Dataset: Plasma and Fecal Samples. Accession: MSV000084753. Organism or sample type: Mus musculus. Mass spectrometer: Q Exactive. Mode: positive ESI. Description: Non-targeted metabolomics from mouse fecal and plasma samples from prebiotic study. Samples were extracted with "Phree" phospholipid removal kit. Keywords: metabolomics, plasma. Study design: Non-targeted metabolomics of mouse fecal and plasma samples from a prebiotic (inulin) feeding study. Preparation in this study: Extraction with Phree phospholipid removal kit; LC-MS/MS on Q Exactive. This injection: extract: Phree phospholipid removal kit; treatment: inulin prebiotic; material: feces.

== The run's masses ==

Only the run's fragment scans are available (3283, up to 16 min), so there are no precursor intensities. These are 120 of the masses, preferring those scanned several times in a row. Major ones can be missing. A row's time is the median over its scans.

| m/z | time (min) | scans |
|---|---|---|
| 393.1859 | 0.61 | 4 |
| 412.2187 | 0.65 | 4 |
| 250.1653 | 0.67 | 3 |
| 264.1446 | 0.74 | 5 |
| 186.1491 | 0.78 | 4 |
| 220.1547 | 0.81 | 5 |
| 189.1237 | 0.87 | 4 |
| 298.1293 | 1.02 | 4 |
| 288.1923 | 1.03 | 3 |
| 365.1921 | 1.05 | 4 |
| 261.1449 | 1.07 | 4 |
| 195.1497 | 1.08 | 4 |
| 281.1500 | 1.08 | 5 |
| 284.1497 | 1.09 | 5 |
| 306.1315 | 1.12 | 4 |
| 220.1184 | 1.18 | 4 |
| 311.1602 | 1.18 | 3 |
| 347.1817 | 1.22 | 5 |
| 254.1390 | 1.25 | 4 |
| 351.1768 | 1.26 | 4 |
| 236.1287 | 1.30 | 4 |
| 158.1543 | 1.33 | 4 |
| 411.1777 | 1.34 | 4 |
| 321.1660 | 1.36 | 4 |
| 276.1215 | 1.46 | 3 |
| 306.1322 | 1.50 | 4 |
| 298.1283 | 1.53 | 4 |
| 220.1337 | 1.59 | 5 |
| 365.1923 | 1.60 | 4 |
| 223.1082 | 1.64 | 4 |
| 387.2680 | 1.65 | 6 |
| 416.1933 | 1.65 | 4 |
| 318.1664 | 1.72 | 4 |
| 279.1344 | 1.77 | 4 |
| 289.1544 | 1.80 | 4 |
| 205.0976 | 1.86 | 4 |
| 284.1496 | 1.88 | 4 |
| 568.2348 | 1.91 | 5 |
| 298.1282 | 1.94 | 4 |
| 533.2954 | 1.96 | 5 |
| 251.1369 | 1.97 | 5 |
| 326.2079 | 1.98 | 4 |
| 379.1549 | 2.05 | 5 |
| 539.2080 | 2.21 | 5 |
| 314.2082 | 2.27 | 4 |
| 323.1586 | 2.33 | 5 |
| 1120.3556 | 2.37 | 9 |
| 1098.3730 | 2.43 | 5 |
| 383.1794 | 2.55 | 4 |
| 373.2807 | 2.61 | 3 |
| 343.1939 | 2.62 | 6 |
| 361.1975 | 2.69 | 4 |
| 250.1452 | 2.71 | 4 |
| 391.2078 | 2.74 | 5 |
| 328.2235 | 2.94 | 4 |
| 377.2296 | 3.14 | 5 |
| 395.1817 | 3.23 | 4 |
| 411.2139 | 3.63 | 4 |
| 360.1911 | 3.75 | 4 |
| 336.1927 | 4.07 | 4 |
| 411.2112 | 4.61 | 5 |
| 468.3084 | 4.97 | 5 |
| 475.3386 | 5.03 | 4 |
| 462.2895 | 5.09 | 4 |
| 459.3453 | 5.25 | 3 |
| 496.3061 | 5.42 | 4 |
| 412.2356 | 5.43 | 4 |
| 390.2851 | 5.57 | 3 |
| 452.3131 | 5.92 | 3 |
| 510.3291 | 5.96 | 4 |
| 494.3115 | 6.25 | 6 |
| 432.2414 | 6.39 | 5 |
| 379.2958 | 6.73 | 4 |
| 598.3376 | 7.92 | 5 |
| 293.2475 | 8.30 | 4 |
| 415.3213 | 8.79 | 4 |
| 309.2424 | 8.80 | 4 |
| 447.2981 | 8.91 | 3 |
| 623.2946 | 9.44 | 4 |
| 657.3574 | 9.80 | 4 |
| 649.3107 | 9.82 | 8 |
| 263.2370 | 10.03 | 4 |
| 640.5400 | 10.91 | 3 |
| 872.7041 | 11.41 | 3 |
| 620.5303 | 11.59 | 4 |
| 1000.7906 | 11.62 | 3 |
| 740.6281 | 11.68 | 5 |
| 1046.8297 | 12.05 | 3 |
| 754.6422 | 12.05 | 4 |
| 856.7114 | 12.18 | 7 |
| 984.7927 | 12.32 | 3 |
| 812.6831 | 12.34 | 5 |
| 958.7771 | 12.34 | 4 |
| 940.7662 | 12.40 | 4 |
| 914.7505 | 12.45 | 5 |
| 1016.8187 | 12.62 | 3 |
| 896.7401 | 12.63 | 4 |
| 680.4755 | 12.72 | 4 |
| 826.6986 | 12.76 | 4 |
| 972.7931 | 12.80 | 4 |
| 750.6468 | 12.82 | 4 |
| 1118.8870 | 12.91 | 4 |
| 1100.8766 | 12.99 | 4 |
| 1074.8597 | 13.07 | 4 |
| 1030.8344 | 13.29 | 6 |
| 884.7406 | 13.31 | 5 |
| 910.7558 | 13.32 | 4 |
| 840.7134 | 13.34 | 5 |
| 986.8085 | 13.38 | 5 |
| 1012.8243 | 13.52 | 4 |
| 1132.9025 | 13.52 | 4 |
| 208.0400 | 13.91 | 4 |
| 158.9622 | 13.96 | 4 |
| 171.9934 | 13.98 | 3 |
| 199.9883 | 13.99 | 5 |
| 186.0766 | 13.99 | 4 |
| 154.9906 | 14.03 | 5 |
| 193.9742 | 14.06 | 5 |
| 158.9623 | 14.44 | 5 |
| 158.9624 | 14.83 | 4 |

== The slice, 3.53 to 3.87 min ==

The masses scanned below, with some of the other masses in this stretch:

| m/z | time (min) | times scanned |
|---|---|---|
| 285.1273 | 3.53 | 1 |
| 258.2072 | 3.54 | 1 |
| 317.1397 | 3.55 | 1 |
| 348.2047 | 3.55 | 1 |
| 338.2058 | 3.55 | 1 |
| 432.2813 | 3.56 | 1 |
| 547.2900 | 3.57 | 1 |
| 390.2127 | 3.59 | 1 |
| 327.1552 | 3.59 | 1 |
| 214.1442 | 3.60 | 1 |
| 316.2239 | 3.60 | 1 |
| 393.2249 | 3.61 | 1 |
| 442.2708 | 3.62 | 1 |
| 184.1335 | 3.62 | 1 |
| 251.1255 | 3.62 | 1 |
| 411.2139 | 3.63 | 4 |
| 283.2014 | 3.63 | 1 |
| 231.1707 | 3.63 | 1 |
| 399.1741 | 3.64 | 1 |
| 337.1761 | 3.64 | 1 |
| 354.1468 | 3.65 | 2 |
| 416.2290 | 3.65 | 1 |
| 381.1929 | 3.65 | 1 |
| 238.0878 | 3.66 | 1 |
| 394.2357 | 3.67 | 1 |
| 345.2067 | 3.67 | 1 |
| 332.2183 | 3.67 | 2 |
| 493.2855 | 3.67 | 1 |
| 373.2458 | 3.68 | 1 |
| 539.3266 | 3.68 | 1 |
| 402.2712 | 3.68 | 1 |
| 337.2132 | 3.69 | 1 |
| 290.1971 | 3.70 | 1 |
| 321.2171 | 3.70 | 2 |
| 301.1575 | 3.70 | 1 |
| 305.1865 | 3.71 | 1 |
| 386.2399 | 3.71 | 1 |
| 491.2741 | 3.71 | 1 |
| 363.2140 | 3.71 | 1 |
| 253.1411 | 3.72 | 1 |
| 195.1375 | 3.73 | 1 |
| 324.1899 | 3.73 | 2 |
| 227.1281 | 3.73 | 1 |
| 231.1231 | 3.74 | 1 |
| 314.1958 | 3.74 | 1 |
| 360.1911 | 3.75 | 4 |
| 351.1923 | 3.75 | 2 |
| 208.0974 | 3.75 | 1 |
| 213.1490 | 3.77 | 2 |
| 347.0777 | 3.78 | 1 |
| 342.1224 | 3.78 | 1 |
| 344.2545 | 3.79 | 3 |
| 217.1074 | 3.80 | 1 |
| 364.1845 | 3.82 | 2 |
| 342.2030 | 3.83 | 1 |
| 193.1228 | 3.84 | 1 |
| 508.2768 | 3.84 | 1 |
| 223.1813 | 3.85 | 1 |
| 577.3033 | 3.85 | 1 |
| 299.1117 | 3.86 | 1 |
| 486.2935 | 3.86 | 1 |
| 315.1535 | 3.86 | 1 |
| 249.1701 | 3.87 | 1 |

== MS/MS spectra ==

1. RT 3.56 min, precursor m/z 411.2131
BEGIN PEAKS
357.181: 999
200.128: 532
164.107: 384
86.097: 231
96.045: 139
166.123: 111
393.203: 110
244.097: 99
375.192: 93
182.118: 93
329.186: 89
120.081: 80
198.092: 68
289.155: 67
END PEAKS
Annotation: Likely formula C20H30N2O7 ([M+H]+, ion C20H31N2O7+).
Assigned peaks:
  393.203 C20H29N2O6+ (loss of H2O)
  375.192 C20H27N2O5+ (loss of 2 H2O)
  357.181 C20H25N2O4+ (loss of 3 H2O)
  329.186 C19H25N2O3+
  289.155 C16H21N2O3+ (loss of C4H10O4)
  200.128 C10H18NO3+
  198.092 C13H12NO+
  182.118 C10H16NO2+
  166.123 C10H16NO+
  164.107 C10H14NO+
  120.081 C8H10N+
  96.045 C5H6NO+
  86.097 C5H12N+

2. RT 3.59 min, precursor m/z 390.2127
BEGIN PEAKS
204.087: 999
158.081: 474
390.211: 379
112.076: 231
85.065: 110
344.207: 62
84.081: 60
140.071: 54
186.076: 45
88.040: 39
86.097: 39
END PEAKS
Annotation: The ion is C18H32NO8+.
Assigned peaks:
  390.211 C18H32NO8+ precursor
  344.207 C17H30NO6+ (loss of CH2O2)
  204.087 C8H14NO5+ (loss of C10H18O3)
  186.076 C8H12NO4+
  158.081 C7H12NO3+
  140.071 C7H10NO2+
  112.076 C6H10NO+
  85.065 C5H9O+
  84.081 C5H10N+

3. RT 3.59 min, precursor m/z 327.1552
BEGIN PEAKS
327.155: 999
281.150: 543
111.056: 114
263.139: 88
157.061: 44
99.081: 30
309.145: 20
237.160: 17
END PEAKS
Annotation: Likely formula C15H22N2O6 ([M+H]+, ion C15H23N2O6+).
Assigned peaks:
  327.155 C15H23N2O6+ precursor
  281.150 C14H21N2O4+ (loss of CH2O2)
  263.139 C14H19N2O3+ (loss of CH2O2 + H2O)
  157.061 C6H9N2O3+ (loss of C9H14O3)
  111.056 C5H7N2O+
  99.081 C6H11O+

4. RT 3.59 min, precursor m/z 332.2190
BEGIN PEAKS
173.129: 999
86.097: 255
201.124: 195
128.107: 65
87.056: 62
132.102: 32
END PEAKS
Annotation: Likely formula C15H29N3O5 ([M+H]+, ion C15H30N3O5+). Likely class: Carboxylic acids and derivatives.
Assigned peaks:
  201.124 C9H17N2O3+ (loss of C6H13NO2)
  173.129 C8H17N2O2+ (loss of C7H13NO3)
  128.107 C7H14NO+
  87.056 C3H7N2O+
  86.097 C5H12N+
Chance of each structure for C15H29N3O5 [M+H]+:
  Ser-Ile-Ile, CCC(C)C(NC(=O)C(NC(=O)C(N)CO)C(C)CC)C(=O)O, p=0.16
  Ser-Ile-Leu, CCC(C)C(NC(=O)C(N)CO)C(=O)NC(CC(C)C)C(=O)O, p=0.10
  Ser-Leu-Leu, CC(C)CC(NC(=O)C(CC(C)C)NC(=O)C(N)CO)C(=O)O, p=0.04
  Ser-Leu-Ile, CCC(C)C(NC(=O)C(CC(C)C)NC(=O)C(N)CO)C(=O)O, p=0.04
  none of these, p=0.66

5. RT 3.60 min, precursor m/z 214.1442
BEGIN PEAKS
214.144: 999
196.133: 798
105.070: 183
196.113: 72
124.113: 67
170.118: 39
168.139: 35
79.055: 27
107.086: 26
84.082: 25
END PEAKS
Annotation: The ion is C11H20NO3+.
Assigned peaks:
  214.144 C11H20NO3+ precursor
  196.133 C11H18NO2+ (loss of H2O)
  170.118 C9H16NO2+ (loss of C2H4O)
  168.139 C10H18NO+ (loss of CH2O2)
  124.113 C8H14N+ (loss of C3H6O3)
  105.070 C8H9+

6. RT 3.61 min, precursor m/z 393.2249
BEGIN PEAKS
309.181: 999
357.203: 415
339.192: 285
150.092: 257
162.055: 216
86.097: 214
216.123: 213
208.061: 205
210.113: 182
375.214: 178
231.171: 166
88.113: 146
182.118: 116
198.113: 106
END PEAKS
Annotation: Likely formula C17H32N2O8 ([M+H]+, ion C17H33N2O8+). This scan alone may not settle the call.
Assigned peaks:
  375.214 C17H31N2O7+ (loss of H2O)
  357.203 C17H29N2O6+ (loss of 2 H2O)
  339.192 C17H27N2O5+ (loss of 3 H2O)
  309.181 C16H25N2O4+
  231.171 C11H23N2O3+ (loss of C6H10O5)
  216.123 C10H18NO4+ (loss of C7H15NO4)
  210.113 C11H16NO3+
  208.061 C10H10NO4+
  198.113 C10H16NO3+ (loss of C7H17NO5)
  182.118 C10H16NO2+
  162.055 C9H8NO2+
  150.092 C9H12NO+
  88.113 C5H14N+
  86.097 C5H12N+

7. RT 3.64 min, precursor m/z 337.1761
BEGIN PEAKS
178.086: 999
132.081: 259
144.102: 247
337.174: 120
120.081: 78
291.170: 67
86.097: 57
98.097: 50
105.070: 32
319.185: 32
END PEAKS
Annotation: Likely formula C17H24N2O5 ([M+H]+, ion C17H25N2O5+).
Assigned peaks:
  337.174 C17H25N2O5+ precursor
  291.170 C16H23N2O3+ (loss of CH2O2)
  178.086 C10H12NO2+ (loss of C7H13NO3)
  144.102 C7H14NO2+ (loss of C10H11NO3)
  132.081 C9H10N+
  120.081 C8H10N+
  98.097 C6H12N+
  86.097 C5H12N+
Chance of each structure for C17H24N2O5 [M+H]+:
  CC(C)CC(NC(=O)C(Cc1ccccc1)NCC(=O)O)C(=O)O, p=0.23
  CCC(C)C(NC(=O)C(Cc1ccccc1)NCC(=O)O)C(=O)O (in silico), p=0.09
  none of these, p=0.68

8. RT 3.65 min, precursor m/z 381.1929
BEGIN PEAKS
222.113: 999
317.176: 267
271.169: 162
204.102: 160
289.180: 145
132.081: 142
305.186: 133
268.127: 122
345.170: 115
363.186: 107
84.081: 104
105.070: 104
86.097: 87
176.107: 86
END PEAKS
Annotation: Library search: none. Ranked ion formulas (unconfirmed): C21H25N4O3+, score 0.45. Precursor loses CH2O2 + H2O to 317.176. By mass alone: 132.081 C9H10N+, 105.070 C8H9+, 86.097 C5H12N+, 84.081 C5H10N+.

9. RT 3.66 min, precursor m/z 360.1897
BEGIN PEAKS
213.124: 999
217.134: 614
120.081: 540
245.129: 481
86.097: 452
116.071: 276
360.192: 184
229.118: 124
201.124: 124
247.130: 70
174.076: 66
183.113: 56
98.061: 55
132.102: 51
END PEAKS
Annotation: Likely formula C19H25N3O4 ([M+H]+, ion C19H26N3O4+).
Assigned peaks:
  360.192 C19H26N3O4+ precursor
  245.129 C14H17N2O2+ (loss of C5H9NO2)
  229.118 C10H17N2O4+ (loss of C9H9N)
  217.134 C13H17N2O+ (loss of C6H9NO3)
  213.124 C10H17N2O3+ (loss of C9H9NO)
  201.124 C9H17N2O3+ (loss of C10H9NO)
  183.113 C9H15N2O2+ (loss of C10H11NO2)
  174.076 C7H12NO4+ (loss of C12H14N2)
  132.102 C6H14NO2+
  120.081 C8H10N+
  116.071 C5H10NO2+
  98.061 C5H8NO+
  86.097 C5H12N+
Chance of each structure for C19H25N3O4 [M+H]+:
  Phe-Pro-Pro, NC(Cc1ccccc1)C(=O)N1CCCC1C(=O)N1CCCC1C(=O)O, p=0.26
  Pro-Phe-Pro, O=C(NC(Cc1ccccc1)C(=O)N1CCCC1C(=O)O)C1CCCN1, p=0.07
  none of these, p=0.67

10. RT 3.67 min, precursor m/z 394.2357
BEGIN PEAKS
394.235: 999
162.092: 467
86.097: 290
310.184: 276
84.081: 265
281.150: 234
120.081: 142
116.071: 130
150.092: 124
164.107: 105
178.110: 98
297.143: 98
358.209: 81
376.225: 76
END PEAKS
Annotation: Best ion formula, uncertain: C20H32N3O5+.
Assigned peaks:
  394.235 C20H32N3O5+ precursor
  376.225 C20H30N3O4+ (loss of H2O)
  281.150 C14H21N2O4+ (loss of C6H11NO)
  178.110 C10H14N2O+•
  164.107 C10H14NO+
  162.092 C10H12NO+
  150.092 C9H12NO+
  120.081 C8H10N+
  116.071 C5H10NO2+
  86.097 C5H12N+
  84.081 C5H10N+

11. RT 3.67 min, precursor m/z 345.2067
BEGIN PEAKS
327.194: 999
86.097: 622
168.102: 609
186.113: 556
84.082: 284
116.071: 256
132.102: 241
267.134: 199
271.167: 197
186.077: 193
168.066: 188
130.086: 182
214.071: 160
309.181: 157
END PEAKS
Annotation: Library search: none. Formula: undetermined. By mass alone: 132.102 C6H14NO2+, 130.086 C6H12NO2+, 116.071 C5H10NO2+, 86.097 C5H12N+, 84.082 C5H10N+. Often a marker: 86.097 (leucine or isoleucine immonium), 84.082 (lysine or pipecolate immonium); isomers are possible.

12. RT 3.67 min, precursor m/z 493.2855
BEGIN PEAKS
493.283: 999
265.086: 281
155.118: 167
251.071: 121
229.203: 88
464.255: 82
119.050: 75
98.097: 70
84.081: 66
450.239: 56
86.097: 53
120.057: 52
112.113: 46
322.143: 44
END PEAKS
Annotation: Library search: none. Ranked ion formulas (unconfirmed): C25H41N4O4S+, score 0.15. By mass alone: 155.118 C8H15N2O+, 112.113 C7H14N+, 98.097 C6H12N+, 86.097 C5H12N+, 84.081 C5H10N+. Often a marker: 86.097 (leucine or isoleucine immonium), 84.081 (lysine or pipecolate immonium); isomers are possible.

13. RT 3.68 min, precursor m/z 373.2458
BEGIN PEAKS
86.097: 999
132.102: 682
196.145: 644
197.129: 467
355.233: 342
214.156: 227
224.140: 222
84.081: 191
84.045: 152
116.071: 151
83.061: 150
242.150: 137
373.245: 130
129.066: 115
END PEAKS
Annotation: Likely formula C17H32N4O5 ([M+H]+, ion C17H33N4O5+).
Assigned peaks:
  373.245 C17H33N4O5+ precursor
  355.233 C17H31N4O4+ (loss of H2O)
  242.150 C11H20N3O3+ (loss of C6H13NO2)
  224.140 C11H18N3O2+ (loss of C6H15NO3)
  214.156 C10H20N3O2+ (loss of C7H13NO3)
  197.129 C10H17N2O2+ (loss of C7H16N2O3)
  196.145 C10H18N3O+ (loss of C7H15NO4)
  132.102 C6H14NO2+
  129.066 C5H9N2O2+
  116.071 C5H10NO2+
  86.097 C5H12N+
  84.081 C5H10N+
  84.045 C4H6NO+
  83.061 C4H7N2+
Chance of each structure for C17H32N4O5 [M+H]+:
  Gln-Ile-Leu, CCC(C)C(NC(=O)C(N)CCC(N)=O)C(=O)NC(CC(C)C)C(=O)O, p=0.08
  Gln-Leu-Ile, CCC(C)C(NC(=O)C(CC(C)C)NC(=O)C(N)CCC(N)=O)C(=O)O, p=0.05
  Gln-Leu-Leu, CC(C)CC(NC(=O)C(CC(C)C)NC(=O)C(N)CCC(N)=O)C(=O)O, p=0.05
  none of these, p=0.82

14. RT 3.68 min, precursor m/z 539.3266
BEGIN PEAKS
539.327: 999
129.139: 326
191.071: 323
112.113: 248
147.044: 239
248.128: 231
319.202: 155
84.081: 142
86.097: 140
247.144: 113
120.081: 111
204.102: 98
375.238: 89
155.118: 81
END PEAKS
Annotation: Likely formula C30H42N4O5 ([M+H]+, ion C30H43N4O5+).
Assigned peaks:
  539.327 C30H43N4O5+ precursor
  319.202 C18H27N2O3+
  248.128 C14H18NO3+
  247.144 C14H19N2O2+
  204.102 C12H14NO2+
  191.071 C11H11O3+
  155.118 C8H15N2O+
  147.044 C9H7O2+
  129.139 C7H17N2+
  120.081 C8H10N+
  112.113 C7H14N+
  86.097 C5H12N+
  84.081 C5H10N+
Chance of each structure for C30H42N4O5 [M+H]+:
  COc1ccc(C=CC(=O)N2CCCCNCCCNC(c3ccc(O)cc3)CC(=O)NCCC2)cc1OC (in silico), p=0.11
  none of these, p=0.89

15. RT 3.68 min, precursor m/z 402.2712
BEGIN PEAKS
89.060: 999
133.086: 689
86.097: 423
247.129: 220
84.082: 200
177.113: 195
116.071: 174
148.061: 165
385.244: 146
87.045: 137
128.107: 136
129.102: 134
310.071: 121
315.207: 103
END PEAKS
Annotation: Best ion formula, uncertain: C17H40NO9+. Likely class: Organooxygen compounds. This scan alone may not settle the call.
Assigned peaks:
  385.244 C17H37O9+ (loss of NH3)
  177.113 C8H17O4+
  133.086 C6H13O3+
  89.060 C4H9O2+
  87.045 C4H7O2+

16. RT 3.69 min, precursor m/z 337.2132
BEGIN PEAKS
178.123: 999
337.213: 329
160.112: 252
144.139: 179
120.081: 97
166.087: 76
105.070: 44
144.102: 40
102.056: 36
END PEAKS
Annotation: Likely formula C18H28N2O4 ([M+H]+, ion C18H29N2O4+).
Assigned peaks:
  337.213 C18H29N2O4+ precursor
  178.123 C11H16NO+ (loss of C7H13NO3)
  166.087 C9H12NO2+ (loss of C9H17NO2)
  160.112 C11H14N+ (loss of C7H15NO4)
  144.139 C8H18NO+ (loss of C10H11NO3)
  144.102 C7H14NO2+ (loss of C11H15NO2)
  120.081 C8H10N+
  105.070 C8H9+

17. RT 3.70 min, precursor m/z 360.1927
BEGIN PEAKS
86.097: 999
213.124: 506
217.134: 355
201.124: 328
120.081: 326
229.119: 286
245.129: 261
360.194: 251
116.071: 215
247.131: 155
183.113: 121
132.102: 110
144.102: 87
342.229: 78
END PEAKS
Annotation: Likely formula C19H25N3O4 ([M+H]+, ion C19H26N3O4+).
Assigned peaks:
  360.194 C19H26N3O4+ precursor
  247.131 C13H17N3O2+•
  245.129 C14H17N2O2+ (loss of C5H9NO2)
  229.119 C10H17N2O4+ (loss of C9H9N)
  217.134 C13H17N2O+ (loss of C6H9NO3)
  213.124 C10H17N2O3+ (loss of C9H9NO)
  201.124 C9H17N2O3+ (loss of C10H9NO)
  183.113 C9H15N2O2+ (loss of C10H11NO2)
  144.102 C7H14NO2+
  132.102 C6H14NO2+
  120.081 C8H10N+
  116.071 C5H10NO2+
  86.097 C5H12N+
Chance of each structure for C19H25N3O4 [M+H]+:
  Phe-Pro-Pro, NC(Cc1ccccc1)C(=O)N1CCCC1C(=O)N1CCCC1C(=O)O, p=0.26
  Pro-Phe-Pro, O=C(NC(Cc1ccccc1)C(=O)N1CCCC1C(=O)O)C1CCCN1, p=0.07
  none of these, p=0.67

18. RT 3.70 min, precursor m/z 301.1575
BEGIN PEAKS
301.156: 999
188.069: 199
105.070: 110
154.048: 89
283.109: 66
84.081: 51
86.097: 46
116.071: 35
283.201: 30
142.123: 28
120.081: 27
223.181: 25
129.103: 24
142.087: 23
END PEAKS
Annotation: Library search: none. Formula: undetermined. By mass alone: 142.123 C8H16NO+, 142.087 C7H12NO2+, 129.103 C6H13N2O+, 120.081 C8H10N+, 116.071 C5H10NO2+, 105.070 C8H9+, 86.097 C5H12N+, 84.081 C5H10N+. Often a marker: 86.097 (leucine or isoleucine immonium), 84.081 (lysine or pipecolate immonium); isomers are possible.

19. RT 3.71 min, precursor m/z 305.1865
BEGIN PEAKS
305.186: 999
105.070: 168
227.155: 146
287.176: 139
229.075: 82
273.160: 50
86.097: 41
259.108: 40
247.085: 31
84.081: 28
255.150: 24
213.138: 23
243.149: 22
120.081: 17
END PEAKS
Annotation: Ion C17H25N2O3+; neutral C17H24N2O3, RDBE 7; structure open.
Assigned peaks:
  305.186 C17H25N2O3+ precursor
  287.176 C17H23N2O2+ (loss of H2O)
  273.160 C16H21N2O2+ (loss of CH4O)
  255.150 C16H19N2O+
  243.149 C15H19N2O+ (loss of C2H6O2)
  227.155 C15H19N2+ (loss of C2H6O3)
  213.138 C14H17N2+ (loss of C3H8O3)
  120.081 C8H10N+ (loss of C9H15NO3)
  105.070 C8H9+
  86.097 C5H12N+
  84.081 C5H10N+

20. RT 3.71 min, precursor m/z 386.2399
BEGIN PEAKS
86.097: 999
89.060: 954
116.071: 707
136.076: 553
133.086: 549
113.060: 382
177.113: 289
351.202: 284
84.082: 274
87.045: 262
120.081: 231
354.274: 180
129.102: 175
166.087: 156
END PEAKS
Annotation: The ion is C16H36NO9+. This scan alone may not settle the call.
Assigned peaks:
  351.202 C16H31O8+ (loss of H2O + NH3)
  177.113 C8H17O4+
  166.087 C9H12NO2+
  133.086 C6H13O3+
  113.060 C6H9O2+
  89.060 C4H9O2+
  87.045 C4H7O2+

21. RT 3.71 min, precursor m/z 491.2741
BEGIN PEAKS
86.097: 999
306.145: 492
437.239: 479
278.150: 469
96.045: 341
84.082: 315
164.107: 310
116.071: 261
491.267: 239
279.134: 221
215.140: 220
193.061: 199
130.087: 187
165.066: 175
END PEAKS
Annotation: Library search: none. Formula: undetermined. By mass alone: 130.087 C6H12NO2+, 116.071 C5H10NO2+, 96.045 C5H6NO+, 86.097 C5H12N+, 84.082 C5H10N+. Often a marker: 86.097 (leucine or isoleucine immonium), 84.082 (lysine or pipecolate immonium); isomers are possible.

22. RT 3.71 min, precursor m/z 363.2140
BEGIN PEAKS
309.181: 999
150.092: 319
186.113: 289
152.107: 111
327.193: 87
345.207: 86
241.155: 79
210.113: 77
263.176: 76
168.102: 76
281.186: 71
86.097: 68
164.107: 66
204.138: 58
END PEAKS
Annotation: Likely formula C16H30N2O7 ([M+H]+, ion C16H31N2O7+).
Assigned peaks:
  327.193 C16H27N2O5+ (loss of 2 H2O)
  309.181 C16H25N2O4+ (loss of 3 H2O)
  281.186 C15H25N2O3+
  263.176 C15H23N2O2+
  241.155 C12H21N2O3+ (loss of C4H10O4)
  204.138 C13H18NO+
  186.113 C9H16NO3+ (loss of C7H15NO4)
  168.102 C9H14NO2+ (loss of C7H17NO5)
  164.107 C10H14NO+
  152.107 C9H14NO+
  150.092 C9H12NO+
  86.097 C5H12N+

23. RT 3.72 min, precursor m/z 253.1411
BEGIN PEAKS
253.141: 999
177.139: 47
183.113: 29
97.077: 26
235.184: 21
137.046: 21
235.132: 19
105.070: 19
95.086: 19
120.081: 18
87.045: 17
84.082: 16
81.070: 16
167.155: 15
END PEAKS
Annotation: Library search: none. Formula: undetermined. Precursor loses H2O to 235.132. By mass alone: 120.081 C8H10N+, 97.077 C5H9N2+, 95.086 C7H11+, 87.045 C4H7O2+, 84.082 C5H10N+, 81.070 C6H9+. Often a marker: 120.081 (phenylalanine immonium), 84.082 (lysine or pipecolate immonium); isomers are possible.

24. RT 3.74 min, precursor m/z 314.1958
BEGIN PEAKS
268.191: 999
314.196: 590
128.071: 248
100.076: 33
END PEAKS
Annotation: Likely formula C16H27NO5 ([M+H]+, ion C16H28NO5+).
Assigned peaks:
  314.196 C16H28NO5+ precursor
  268.191 C15H26NO3+ (loss of CH2O2)
  128.071 C6H10NO2+ (loss of C10H18O3)

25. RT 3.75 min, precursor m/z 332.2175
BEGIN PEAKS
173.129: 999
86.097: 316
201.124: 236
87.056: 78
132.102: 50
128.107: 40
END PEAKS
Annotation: Likely formula C15H29N3O5 ([M+H]+, ion C15H30N3O5+). Likely class: Carboxylic acids and derivatives.
Assigned peaks:
  201.124 C9H17N2O3+ (loss of C6H13NO2)
  173.129 C8H17N2O2+ (loss of C7H13NO3)
  132.102 C6H14NO2+
  87.056 C3H7N2O+
  86.097 C5H12N+
Chance of each structure for C15H29N3O5 [M+H]+:
  Ser-Ile-Ile, CCC(C)C(NC(=O)C(NC(=O)C(N)CO)C(C)CC)C(=O)O, p=0.16
  Ser-Ile-Leu, CCC(C)C(NC(=O)C(N)CO)C(=O)NC(CC(C)C)C(=O)O, p=0.10
  Ser-Leu-Leu, CC(C)CC(NC(=O)C(CC(C)C)NC(=O)C(N)CO)C(=O)O, p=0.04
  Ser-Leu-Ile, CCC(C)C(NC(=O)C(CC(C)C)NC(=O)C(N)CO)C(=O)O, p=0.04
  none of these, p=0.66

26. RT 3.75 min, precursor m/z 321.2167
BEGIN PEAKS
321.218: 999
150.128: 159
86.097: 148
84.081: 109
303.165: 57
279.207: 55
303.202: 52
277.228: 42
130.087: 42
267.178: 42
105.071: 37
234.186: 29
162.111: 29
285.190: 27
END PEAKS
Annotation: Likely formula C18H28N2O3 ([M+H]+, ion C18H29N2O3+). This scan alone may not settle the call.
Assigned peaks:
  321.218 C18H29N2O3+ precursor
  279.207 C16H27N2O2+ (loss of C2H2O)
  277.228 C17H29N2O+ (loss of CO2)
  234.186 C15H24NO+ (loss of C3H5NO2)
  150.128 C10H16N+ (loss of C8H13NO3)
  130.087 C6H12NO2+ (loss of C12H17NO)
  105.071 C8H9+
  86.097 C5H12N+
  84.081 C5H10N+

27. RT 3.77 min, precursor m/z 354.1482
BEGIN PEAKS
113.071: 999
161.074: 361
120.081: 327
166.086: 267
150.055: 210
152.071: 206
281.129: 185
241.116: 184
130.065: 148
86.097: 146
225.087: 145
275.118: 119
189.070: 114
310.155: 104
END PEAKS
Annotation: Likely Gly-Met-Phe, CSCCC(NC(=O)CN)C(=O)NC(Cc1ccccc1)C(=O)O or a close isomer (C16H23N3O4S, [M+H]+).
Assigned peaks:
  225.087 C10H13N2O4+ (loss of C6H11NS)
  166.086 C9H12NO2+ (loss of C7H12N2O2S)
  161.074 C6H13N2OS+ (loss of C10H11NO3)
  152.071 C8H10NO2+
  150.055 C8H8NO2+
  130.065 C9H8N+
  120.081 C8H10N+
  113.071 C5H9N2O+
  86.097 C5H12N+

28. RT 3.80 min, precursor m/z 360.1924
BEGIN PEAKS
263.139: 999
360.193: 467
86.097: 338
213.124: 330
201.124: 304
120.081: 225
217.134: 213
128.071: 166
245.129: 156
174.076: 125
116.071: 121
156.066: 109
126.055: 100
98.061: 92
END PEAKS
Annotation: Likely Pro-Pro-Phe, O=C(O)C(Cc1ccccc1)NC(=O)C1CCCN1C(=O)C1CCCN1 or a close isomer (C19H25N3O4, [M+H]+). Likely class: Polypeptides.
Assigned peaks:
  360.193 C19H26N3O4+ precursor
  263.139 C14H19N2O3+ (loss of C5H7NO)
  245.129 C14H17N2O2+ (loss of C5H9NO2)
  217.134 C13H17N2O+ (loss of C6H9NO3)
  213.124 C10H17N2O3+ (loss of C9H9NO)
  201.124 C9H17N2O3+ (loss of C10H9NO)
  174.076 C7H12NO4+ (loss of C12H14N2)
  156.066 C7H10NO3+
  128.071 C6H10NO2+
  126.055 C6H8NO2+
  120.081 C8H10N+
  116.071 C5H10NO2+
  98.061 C5H8NO+
  86.097 C5H12N+

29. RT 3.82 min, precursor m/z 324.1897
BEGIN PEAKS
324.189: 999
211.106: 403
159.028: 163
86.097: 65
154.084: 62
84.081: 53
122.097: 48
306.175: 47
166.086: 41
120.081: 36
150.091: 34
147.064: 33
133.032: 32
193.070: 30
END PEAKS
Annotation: Best ion formula, uncertain: C14H27N3NaO4+. Another ion of the same compound would help confirm this.
Assigned peaks:
  324.189 C14H27N3NaO4+ precursor
  211.106 C8H16N2NaO3+ (loss of C6H11NO)
  166.086 C9H12NO2+
  154.084 C6H13NNaO2+ (loss of C8H14N2O2)
  150.091 C9H12NO+
  122.097 C8H12N+
  120.081 C8H10N+
  86.097 C5H12N+
  84.081 C5H10N+

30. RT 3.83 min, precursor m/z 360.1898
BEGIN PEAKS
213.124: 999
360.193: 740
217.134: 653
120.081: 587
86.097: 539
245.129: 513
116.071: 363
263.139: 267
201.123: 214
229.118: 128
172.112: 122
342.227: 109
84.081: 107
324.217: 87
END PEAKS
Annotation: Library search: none. Formula: undetermined. By mass alone: 172.112 C12H14N+, 120.081 C8H10N+, 116.071 C5H10NO2+, 86.097 C5H12N+, 84.081 C5H10N+. Often a marker: 120.081 (phenylalanine immonium), 86.097 (leucine or isoleucine immonium); isomers are possible.

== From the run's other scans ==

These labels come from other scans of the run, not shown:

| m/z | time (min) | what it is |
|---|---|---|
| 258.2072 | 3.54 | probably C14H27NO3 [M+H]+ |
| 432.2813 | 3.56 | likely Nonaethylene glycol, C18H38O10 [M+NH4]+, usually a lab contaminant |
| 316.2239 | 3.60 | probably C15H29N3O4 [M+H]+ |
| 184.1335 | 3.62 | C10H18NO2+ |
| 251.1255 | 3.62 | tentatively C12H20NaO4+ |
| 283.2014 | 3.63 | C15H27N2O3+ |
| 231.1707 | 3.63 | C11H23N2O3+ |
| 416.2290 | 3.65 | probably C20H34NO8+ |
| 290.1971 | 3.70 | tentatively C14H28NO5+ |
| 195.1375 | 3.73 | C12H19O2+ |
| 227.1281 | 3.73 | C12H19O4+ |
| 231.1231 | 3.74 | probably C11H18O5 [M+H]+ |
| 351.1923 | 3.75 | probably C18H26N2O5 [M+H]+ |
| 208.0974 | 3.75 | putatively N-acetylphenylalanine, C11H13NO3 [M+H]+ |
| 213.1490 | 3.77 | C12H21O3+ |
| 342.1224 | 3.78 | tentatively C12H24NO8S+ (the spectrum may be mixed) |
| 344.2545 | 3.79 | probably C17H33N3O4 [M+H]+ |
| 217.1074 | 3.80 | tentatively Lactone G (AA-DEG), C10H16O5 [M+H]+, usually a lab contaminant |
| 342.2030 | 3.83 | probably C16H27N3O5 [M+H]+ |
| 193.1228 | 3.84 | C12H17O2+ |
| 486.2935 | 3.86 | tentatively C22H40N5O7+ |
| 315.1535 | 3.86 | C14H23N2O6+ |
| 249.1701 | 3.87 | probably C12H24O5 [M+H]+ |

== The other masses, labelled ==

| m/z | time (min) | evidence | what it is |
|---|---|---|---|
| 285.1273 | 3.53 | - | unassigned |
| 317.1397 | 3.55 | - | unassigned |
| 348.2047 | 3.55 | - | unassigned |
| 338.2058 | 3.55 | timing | probably [M+Na]+ of the molecule that gives 316.2239 (C15H29N3O4) |
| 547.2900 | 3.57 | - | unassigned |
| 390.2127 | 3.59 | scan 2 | C18H32NO8+ |
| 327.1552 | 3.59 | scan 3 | probably C15H22N2O6 [M+H]+ |
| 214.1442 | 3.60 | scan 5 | C11H20NO3+ |
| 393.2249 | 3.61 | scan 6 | probably C17H32N2O8 [M+H]+ |
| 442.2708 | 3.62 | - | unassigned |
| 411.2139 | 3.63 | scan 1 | probably C20H30N2O7 [M+H]+ |
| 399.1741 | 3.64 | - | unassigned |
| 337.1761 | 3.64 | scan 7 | probably C17H24N2O5 [M+H]+ |
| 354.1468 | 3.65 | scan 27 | likely Gly-Met-Phe or an isomer, C16H23N3O4S [M+H]+ |
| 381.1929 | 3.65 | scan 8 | unassigned |
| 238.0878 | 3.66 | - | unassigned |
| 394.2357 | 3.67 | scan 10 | tentatively C20H32N3O5+ |
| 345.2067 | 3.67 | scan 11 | unassigned |
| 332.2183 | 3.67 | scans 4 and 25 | probably C15H29N3O5 [M+H]+ |
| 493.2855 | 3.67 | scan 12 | unassigned |
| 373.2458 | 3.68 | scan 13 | probably C17H32N4O5 [M+H]+ |
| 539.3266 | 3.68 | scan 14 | probably C30H42N4O5 [M+H]+ |
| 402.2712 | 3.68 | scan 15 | tentatively C17H40NO9+ |
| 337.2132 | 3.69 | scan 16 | probably C18H28N2O4 [M+H]+ |
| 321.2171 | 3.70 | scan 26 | probably C18H28N2O3 [M+H]+ |
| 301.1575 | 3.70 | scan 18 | unassigned |
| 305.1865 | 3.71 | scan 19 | C17H25N2O3+ |
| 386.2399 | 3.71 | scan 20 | probably C16H36NO9+ |
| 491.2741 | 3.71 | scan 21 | unassigned |
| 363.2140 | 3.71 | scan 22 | probably C16H30N2O7 [M+H]+ |
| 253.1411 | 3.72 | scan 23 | unassigned |
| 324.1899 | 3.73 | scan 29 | tentatively C14H27N3NaO4+ |
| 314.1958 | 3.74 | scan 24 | probably C16H27NO5 [M+H]+ |
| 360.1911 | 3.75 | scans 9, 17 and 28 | likely Pro-Pro-Phe or an isomer, C19H25N3O4 [M+H]+ |
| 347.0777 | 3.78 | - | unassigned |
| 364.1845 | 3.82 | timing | probably [M+Na]+ of the molecule that gives 342.2030 (C16H27N3O5) |
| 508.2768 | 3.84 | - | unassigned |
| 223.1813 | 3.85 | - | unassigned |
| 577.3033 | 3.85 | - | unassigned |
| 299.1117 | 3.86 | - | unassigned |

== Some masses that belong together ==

- At 3.60 min, 2 masses probably come from one molecule, C15H29N3O4: 316.2239 [M+H]+ and 338.2058 [M+Na]+.
- At 3.83 min, 2 masses probably come from one molecule, C16H27N3O5: 342.2030 [M+H]+ and 364.1845 [M+Na]+.